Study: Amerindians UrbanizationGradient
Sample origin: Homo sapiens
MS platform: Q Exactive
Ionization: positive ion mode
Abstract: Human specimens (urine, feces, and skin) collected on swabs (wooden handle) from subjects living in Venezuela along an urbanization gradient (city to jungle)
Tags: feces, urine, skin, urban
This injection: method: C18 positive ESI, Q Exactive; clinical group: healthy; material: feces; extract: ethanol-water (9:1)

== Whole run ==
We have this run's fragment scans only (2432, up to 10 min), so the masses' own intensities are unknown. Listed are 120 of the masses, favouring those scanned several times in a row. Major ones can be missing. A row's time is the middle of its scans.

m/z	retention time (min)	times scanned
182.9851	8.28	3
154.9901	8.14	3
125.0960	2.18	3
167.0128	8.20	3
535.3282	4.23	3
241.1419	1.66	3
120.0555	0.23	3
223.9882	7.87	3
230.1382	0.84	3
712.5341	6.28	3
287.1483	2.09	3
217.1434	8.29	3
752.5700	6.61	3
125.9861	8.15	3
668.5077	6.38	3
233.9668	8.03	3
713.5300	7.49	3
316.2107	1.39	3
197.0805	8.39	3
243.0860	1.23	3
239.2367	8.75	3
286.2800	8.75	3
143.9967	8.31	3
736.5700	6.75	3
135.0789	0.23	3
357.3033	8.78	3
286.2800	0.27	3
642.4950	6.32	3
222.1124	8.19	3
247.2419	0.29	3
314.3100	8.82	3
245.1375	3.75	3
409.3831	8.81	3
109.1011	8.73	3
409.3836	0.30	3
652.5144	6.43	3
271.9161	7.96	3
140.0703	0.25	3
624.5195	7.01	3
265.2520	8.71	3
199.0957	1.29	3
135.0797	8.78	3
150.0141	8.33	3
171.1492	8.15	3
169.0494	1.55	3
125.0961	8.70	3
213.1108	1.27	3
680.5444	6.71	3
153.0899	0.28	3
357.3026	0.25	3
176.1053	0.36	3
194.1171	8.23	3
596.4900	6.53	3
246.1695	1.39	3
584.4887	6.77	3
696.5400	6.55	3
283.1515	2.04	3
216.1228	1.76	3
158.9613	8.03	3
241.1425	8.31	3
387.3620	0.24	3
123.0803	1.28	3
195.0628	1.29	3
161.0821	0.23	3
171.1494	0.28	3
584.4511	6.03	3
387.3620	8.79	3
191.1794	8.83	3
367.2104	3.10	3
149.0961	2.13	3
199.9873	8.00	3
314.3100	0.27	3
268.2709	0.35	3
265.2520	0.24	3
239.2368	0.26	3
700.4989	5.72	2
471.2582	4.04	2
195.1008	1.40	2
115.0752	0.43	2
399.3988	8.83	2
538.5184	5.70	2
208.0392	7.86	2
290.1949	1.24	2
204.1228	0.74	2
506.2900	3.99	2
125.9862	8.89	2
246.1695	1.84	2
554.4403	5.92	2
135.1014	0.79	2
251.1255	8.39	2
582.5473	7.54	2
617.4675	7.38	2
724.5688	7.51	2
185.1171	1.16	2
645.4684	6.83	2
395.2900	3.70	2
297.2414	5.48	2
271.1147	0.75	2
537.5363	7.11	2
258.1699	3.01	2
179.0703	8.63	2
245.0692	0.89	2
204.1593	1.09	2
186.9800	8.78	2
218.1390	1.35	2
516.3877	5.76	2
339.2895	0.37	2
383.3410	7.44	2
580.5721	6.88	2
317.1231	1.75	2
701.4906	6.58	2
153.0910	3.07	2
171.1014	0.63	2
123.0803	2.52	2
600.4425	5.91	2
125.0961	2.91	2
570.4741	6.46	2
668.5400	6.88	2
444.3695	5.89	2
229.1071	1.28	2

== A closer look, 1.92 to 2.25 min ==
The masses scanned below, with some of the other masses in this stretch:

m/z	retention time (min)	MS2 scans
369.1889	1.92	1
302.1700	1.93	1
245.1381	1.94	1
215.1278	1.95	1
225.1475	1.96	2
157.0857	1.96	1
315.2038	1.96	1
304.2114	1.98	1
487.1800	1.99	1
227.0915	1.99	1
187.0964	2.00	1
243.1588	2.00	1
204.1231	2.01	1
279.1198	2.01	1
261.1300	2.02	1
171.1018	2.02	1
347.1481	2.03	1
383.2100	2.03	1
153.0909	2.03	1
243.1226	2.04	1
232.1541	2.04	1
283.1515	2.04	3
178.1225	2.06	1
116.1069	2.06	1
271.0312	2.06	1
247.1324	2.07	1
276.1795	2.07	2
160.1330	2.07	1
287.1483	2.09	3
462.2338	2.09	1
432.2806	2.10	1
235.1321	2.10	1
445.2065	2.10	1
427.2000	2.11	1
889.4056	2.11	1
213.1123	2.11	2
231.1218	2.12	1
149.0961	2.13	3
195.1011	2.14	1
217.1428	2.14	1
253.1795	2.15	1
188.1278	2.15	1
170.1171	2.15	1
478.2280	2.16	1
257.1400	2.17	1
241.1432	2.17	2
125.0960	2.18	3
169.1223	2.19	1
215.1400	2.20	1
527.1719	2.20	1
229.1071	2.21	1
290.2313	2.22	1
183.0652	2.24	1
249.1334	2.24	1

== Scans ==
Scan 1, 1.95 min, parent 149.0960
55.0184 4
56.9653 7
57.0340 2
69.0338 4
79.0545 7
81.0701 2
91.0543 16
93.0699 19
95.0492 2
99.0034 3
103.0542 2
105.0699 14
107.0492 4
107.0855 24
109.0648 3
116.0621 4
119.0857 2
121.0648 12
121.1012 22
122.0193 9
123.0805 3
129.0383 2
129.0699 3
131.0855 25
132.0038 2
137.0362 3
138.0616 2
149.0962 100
Ion formula C10H13O+; adduct and structure open.

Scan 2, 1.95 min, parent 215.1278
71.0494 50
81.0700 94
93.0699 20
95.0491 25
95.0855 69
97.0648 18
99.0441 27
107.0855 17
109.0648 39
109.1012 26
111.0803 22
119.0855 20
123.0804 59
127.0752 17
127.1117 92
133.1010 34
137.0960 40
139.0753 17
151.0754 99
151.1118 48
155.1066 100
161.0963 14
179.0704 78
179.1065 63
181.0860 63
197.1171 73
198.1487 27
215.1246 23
Ion formula C11H19O4+; adduct and structure open.

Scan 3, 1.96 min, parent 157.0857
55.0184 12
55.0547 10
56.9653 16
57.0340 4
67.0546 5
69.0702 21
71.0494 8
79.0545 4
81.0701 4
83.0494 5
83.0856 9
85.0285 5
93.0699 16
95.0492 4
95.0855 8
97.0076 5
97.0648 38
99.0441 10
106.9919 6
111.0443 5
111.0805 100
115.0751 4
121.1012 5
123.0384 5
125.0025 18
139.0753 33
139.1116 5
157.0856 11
Ion formula C8H13O3+; adduct and structure open.

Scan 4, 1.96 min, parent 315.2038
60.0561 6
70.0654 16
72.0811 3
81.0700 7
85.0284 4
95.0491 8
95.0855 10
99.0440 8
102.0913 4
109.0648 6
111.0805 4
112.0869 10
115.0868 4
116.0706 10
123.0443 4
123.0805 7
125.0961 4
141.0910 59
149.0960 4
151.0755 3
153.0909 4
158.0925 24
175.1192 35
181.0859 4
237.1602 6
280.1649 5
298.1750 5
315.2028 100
Ion C14H27N4O4+, likely [M+H]+ of C14H26N4O4; structure open. Class: Carboxylic acids and derivatives.
Ranked candidates for C14H26N4O4 [M+H]+: CCCCC(=O)CCC(=O)NC(CCCNC(=N)N)C(=O)O (in silico): 0.17 | none of these: 0.83

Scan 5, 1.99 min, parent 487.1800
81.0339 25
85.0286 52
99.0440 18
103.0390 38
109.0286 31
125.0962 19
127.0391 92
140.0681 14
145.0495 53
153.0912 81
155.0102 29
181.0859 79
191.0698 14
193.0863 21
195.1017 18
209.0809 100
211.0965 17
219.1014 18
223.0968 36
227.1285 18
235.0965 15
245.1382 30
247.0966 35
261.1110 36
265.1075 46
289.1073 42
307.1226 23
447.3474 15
Best ion formula, uncertain: C22H31O12+. A better scan would help confirm this.

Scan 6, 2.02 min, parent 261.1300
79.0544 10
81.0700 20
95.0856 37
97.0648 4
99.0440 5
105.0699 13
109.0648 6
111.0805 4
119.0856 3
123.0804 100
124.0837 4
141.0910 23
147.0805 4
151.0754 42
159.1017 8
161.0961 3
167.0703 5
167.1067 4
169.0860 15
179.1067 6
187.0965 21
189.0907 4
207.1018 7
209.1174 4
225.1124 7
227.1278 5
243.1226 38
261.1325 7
Likely pentaethylene glycol, OCCOCCOCCOCCOCCO (C10H22O6, [M+Na]+). Another ion of the same compound would help confirm this.

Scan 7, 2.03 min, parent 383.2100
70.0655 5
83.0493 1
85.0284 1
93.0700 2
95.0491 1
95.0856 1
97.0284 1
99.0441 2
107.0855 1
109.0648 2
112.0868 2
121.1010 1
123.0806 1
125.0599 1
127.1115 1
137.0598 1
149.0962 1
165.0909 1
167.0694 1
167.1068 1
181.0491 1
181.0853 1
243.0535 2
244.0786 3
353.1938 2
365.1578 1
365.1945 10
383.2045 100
Fragments with one fitting formula: 107.0855 C8H11+, 95.0856 C7H11+, 93.0700 C7H9+, 85.0284 C4H5O2+, 70.0655 C4H8N+.

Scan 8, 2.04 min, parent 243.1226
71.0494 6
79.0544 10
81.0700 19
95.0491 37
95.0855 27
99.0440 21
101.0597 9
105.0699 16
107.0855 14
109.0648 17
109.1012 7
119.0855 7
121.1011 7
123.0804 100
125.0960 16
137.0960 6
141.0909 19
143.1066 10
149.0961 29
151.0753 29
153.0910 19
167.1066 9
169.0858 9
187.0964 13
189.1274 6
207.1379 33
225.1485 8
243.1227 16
Peaks explained: 153.0910 C9H13O2+, 151.0753 C9H11O2+, 99.0440 C5H7O2+, 95.0855 C7H11+, 95.0491 C6H7O+, 81.0700 C6H9+. Ion C12H19O5+, likely [M+H]+ of C12H18O5; structure open.

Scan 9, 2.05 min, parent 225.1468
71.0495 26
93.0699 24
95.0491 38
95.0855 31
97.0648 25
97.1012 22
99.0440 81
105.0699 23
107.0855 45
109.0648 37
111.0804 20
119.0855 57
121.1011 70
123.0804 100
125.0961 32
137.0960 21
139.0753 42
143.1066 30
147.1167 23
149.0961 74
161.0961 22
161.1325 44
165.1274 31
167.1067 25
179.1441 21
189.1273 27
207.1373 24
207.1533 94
Ion C13H21O3+, likely [M+H]+ of C13H20O3; structure open.

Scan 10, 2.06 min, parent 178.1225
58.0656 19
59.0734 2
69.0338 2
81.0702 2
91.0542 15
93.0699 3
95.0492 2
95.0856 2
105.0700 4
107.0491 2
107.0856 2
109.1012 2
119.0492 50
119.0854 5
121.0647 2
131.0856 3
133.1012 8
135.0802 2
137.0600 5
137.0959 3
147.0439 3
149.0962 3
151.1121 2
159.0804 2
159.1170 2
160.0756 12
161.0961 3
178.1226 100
Ion C11H16NO+, likely [M]+ of C11H16NO; structure open.
Ranked candidates for C11H16NO [M]+: (2-formylphenyl)methyl-trimethylazanium, C[N+](C)(C)Cc1ccccc1C=O: 0.19 | (3-formylphenyl)methyl-trimethylazanium, C[N+](C)(C)Cc1cccc(C=O)c1: 0.05 | trimethyl(phenacyl)azanium, C[N+](C)(C)CC(=O)c1ccccc1: 0.03 | none of these: 0.73

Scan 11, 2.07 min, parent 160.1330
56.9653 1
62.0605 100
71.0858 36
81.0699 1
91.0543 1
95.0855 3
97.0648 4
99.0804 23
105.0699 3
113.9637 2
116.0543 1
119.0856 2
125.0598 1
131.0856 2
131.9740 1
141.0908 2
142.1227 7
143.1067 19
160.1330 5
Ion formula C8H18NO2+; adduct and structure open. Class: Organonitrogen compounds.

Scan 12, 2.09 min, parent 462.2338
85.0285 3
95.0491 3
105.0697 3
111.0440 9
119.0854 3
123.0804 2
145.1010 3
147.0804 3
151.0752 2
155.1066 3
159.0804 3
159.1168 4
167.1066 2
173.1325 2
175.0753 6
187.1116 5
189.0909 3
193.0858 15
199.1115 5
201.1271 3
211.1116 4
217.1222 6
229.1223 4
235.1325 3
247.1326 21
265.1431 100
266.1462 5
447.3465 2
Ion C21H36NO10+, likely [M+NH4]+ of C21H32O10; structure open. Class: Prenol lipids.
Ranked candidates for C21H32O10 [M+NH4]+: dihydrophaseic acid 4-O-glucoside, CC(C=CC1(O)C2(C)COC1(C)CC(OC1OC(CO)C(O)C(O)C1O)C2)=CC(=O)O: 0.27 | CC1C2(OC3OC(CO)C(O)C(O)C3O)CC34CC(=O)OC3(CC(O)C4C)C1(C)CO2: 0.05 | none of these: 0.68

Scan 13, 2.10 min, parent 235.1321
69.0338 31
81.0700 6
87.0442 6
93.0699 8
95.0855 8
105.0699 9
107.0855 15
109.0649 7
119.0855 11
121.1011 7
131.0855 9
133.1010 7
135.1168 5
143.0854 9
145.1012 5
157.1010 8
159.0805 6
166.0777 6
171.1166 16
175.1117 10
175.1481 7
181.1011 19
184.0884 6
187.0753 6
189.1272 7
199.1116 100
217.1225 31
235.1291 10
Ion C14H19O3+, likely [M+H]+ of C14H18O3; structure open.

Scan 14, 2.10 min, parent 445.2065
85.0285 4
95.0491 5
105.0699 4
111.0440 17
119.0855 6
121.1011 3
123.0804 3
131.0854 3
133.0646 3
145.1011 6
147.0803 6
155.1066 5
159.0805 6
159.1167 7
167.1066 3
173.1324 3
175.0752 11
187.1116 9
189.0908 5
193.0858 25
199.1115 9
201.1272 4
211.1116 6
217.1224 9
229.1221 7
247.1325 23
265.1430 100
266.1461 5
Elutes with scan 12, and the two masses fit one molecule, C21H32O10, as [M+NH4]+ there and [M+H]+ here. Level 2: C21H32O10 | [M+H]+ | CC(C=CC1(O)C2(C)COC1(C)CC(OC1OC(CO)C(O)C(O)C1O)C2)=CC(=O)O Isomers are not excluded. Class: Prenol lipids.

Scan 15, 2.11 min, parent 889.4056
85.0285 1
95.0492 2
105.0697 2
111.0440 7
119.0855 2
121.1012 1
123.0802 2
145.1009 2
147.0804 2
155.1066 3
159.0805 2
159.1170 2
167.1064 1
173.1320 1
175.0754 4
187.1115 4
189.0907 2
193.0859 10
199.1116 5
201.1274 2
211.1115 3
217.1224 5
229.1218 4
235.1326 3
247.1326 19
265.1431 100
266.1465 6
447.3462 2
Appears at about the same time as scan 14, and together they fit one molecule, C21H32O10, as [M+H]+ there and [2M+H]+ here. Going by this scan only: [2M+H]+ of C21H32O10; a weak lead is dihydrophaseic acid 4-O-glucoside, CC(C=CC1(O)C2(C)COC1(C)CC(OC1OC(CO)C(O)C(O)C1O)C2)=CC(=O)O or something close to it. Another ion of the same compound would help confirm this.

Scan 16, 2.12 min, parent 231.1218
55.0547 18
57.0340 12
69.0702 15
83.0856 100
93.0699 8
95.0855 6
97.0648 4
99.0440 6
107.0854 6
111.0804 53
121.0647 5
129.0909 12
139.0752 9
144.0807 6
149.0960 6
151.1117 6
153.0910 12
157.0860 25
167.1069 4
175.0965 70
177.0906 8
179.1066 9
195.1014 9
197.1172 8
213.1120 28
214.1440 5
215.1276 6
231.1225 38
Assigned product ions: 175.0965 C8H15O4+, 111.0804 C7H11O+, 83.0856 C6H11+. Ion C11H19O5+, likely [M+H]+ of C11H18O5; structure open.
Ranked candidates for C11H18O5 [M+H]+: 8-(oxiran-2-ylmethoxy)-8-oxooctanoic acid, O=C(O)CCCCCCC(=O)OCC1CO1: 0.28 | none of these: 0.72

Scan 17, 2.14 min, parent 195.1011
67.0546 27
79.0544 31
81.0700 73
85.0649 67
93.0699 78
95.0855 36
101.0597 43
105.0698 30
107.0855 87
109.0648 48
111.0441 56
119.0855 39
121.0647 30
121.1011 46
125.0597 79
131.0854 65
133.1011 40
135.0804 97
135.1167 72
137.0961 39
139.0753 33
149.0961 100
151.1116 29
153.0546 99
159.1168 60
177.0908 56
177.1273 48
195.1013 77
Appears at about the same time as scan 16, and the two masses fit one molecule, C11H18O5, as [M+H]+ there and [M+H-2H2O]+ here. That would make the ion C11H15O3+.

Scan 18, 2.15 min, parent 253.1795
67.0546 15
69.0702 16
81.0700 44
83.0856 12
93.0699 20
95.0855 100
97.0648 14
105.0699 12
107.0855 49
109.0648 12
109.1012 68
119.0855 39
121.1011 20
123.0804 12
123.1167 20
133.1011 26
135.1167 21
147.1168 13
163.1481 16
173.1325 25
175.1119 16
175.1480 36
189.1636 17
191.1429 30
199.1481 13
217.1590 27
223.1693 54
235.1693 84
Ion C15H25O3+, likely [M+H]+ of C15H24O3; structure open.

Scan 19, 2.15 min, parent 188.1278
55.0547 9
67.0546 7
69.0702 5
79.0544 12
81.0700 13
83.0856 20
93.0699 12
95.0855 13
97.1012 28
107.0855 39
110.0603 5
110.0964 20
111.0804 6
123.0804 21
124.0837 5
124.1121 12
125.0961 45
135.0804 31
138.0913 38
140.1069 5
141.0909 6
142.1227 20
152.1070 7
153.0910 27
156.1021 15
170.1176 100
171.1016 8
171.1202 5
Ion C9H18NO3+, likely [M+H]+ of C9H17NO3; structure open. Class: Fatty Acyls.
Ranked candidates for C9H17NO3 [M+H]+: 9-amino-9-oxononanoic acid, NC(=O)CCCCCCCC(=O)O: 0.41 | none of these: 0.59

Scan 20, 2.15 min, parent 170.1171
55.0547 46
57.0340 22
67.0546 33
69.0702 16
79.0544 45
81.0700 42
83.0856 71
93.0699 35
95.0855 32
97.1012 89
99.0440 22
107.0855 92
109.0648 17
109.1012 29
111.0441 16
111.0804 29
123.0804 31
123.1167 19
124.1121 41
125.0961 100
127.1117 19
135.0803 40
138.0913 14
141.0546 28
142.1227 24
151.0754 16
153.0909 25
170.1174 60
Appears at about the same time as scan 19, and the two masses fit one molecule, C9H17NO3, as [M+H]+ there and [M+H-H2O]+ here. The ion is then C9H16NO2+.

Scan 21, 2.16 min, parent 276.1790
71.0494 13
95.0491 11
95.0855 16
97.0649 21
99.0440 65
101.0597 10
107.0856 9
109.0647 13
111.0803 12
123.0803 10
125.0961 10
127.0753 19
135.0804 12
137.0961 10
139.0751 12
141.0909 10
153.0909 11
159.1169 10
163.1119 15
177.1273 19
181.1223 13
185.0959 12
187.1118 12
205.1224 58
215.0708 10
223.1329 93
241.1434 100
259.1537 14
Peaks explained: 241.1434 C13H21O4+, 223.1329 C13H19O3+, 205.1224 C13H17O2+, 127.0753 C7H11O2+, 99.0440 C5H7O2+, 97.0649 C6H9O+. Ion C13H26NO5+, likely [M+NH4]+ of C13H22O5; structure open.

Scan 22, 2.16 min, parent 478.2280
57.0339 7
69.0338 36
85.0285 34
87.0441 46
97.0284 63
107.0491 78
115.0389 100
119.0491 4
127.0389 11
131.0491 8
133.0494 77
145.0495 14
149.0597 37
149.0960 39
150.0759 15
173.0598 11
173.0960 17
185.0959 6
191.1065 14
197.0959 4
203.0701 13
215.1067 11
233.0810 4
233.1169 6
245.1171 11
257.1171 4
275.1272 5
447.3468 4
C21H32O11, [M+NH4]+, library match (level 2). SMILES CC(CCc1ccc(O)cc1)OC1OC(COC2OCC(O)(CO)C2O)C(O)C(O)C1O Regioisomers cannot be ruled out by MS2. Class: Lipids and lipid-like molecules > Fatty Acyls.

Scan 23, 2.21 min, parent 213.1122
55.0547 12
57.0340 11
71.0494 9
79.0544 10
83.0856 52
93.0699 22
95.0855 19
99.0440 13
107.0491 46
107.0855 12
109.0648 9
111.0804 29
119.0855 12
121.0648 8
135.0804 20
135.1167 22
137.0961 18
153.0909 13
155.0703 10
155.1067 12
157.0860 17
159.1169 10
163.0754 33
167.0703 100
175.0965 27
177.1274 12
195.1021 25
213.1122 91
Appears at about the same time as scan 16, and together they fit one molecule, C11H18O5, as [M+H]+ there and [M+H-H2O]+ here. That would make the ion C11H17O4+.

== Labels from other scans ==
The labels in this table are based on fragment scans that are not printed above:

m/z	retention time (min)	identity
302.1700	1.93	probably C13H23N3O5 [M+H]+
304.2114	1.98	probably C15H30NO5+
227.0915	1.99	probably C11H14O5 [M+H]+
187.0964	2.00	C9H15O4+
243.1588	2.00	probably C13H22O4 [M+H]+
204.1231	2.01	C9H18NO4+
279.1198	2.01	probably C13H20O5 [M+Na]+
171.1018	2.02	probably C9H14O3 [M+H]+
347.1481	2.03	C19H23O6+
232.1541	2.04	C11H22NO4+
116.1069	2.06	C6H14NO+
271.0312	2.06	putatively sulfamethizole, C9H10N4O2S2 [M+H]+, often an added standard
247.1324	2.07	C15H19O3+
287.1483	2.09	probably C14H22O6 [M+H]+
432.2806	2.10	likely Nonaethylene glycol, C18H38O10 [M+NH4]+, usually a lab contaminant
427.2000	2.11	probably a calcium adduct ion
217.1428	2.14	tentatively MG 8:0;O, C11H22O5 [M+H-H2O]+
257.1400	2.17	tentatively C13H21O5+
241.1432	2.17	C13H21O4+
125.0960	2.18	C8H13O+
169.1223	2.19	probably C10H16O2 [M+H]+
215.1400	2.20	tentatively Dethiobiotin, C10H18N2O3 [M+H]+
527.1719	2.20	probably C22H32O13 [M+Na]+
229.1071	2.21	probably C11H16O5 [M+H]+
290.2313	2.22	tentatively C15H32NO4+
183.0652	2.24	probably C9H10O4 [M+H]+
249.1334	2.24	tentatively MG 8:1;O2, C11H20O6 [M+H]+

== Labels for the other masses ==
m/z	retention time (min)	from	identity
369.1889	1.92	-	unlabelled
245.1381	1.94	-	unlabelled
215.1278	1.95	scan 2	C11H19O4+
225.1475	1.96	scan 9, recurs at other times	probably C13H20O3 [M+H]+ (perhaps background, or a peak's tail)
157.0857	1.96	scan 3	C8H13O3+
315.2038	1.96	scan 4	probably C14H26N4O4 [M+H]+
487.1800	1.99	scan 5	tentatively C22H31O12+
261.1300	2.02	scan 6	likely pentaethylene glycol, C10H22O6 [M+Na]+, usually a lab contaminant
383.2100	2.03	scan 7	unlabelled
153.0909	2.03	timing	probably [M+H-H2O]+ of the molecule that gives 171.1018 (C9H14O3)
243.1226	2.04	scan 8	probably C12H18O5 [M+H]+
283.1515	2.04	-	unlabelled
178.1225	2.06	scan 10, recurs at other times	probably C11H16NO [M]+ (perhaps background, or a peak's tail)
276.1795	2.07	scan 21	probably C13H22O5 [M+NH4]+
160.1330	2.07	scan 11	C8H18NO2+
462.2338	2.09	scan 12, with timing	probably [M+NH4]+ of the molecule that gives 445.2065 (C21H32O10)
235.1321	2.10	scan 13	probably C14H18O3 [M+H]+
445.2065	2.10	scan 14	putatively CC(C=CC1(O)C2(C)COC1(C)CC(OC1OC(CO)C(O)C(O)C1O)C2)=CC(=O)O or an isomer, C21H32O10 [M+H]+
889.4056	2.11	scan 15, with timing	tentatively dihydrophaseic acid 4-O-glucoside or an isomer, C21H32O10 [2M+H]+, though it may just be [2M+H]+ of the molecule that gives 445.2065 (C21H32O10)
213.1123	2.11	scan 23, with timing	probably [M+H-H2O]+ of the molecule that gives 231.1218 (C11H18O5)
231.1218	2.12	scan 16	probably C11H18O5 [M+H]+
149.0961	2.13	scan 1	C10H13O+
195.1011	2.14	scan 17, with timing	probably [M+H-2H2O]+ of the molecule that gives 231.1218 (C11H18O5)
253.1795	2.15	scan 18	probably C15H24O3 [M+H]+
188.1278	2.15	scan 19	probably C9H17NO3 [M+H]+
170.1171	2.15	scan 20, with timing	probably [M+H-H2O]+ of the molecule that gives 188.1278 (C9H17NO3)
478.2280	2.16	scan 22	putatively CC(CCc1ccc(O)cc1)OC1OC(COC2OCC(O)(CO)C2O)C(O)C(O)C1O or an isomer, C21H32O11 [M+NH4]+

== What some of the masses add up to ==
- At 2.02 min, 2 masses probably come from one molecule, C9H14O3: 171.1018 [M+H]+ and 153.0909 [M+H-H2O]+.
- At 2.10 min, 2 masses probably come from one molecule, putatively CC(C=CC1(O)C2(C)COC1(C)CC(OC1OC(CO)C(O)C(O)C1O)C2)=CC(=O)O or an isomer (C21H32O10): 445.2065 [M+H]+ and 462.2338 [M+NH4]+.
- At 2.12 min, 3 masses probably come from one molecule, C11H18O5: 231.1218 [M+H]+, 213.1123 [M+H-H2O]+ and 195.1011 [M+H-2H2O]+.
- At 2.15 min, 2 masses probably come from one molecule, C9H17NO3: 188.1278 [M+H]+ and 170.1171 [M+H-H2O]+.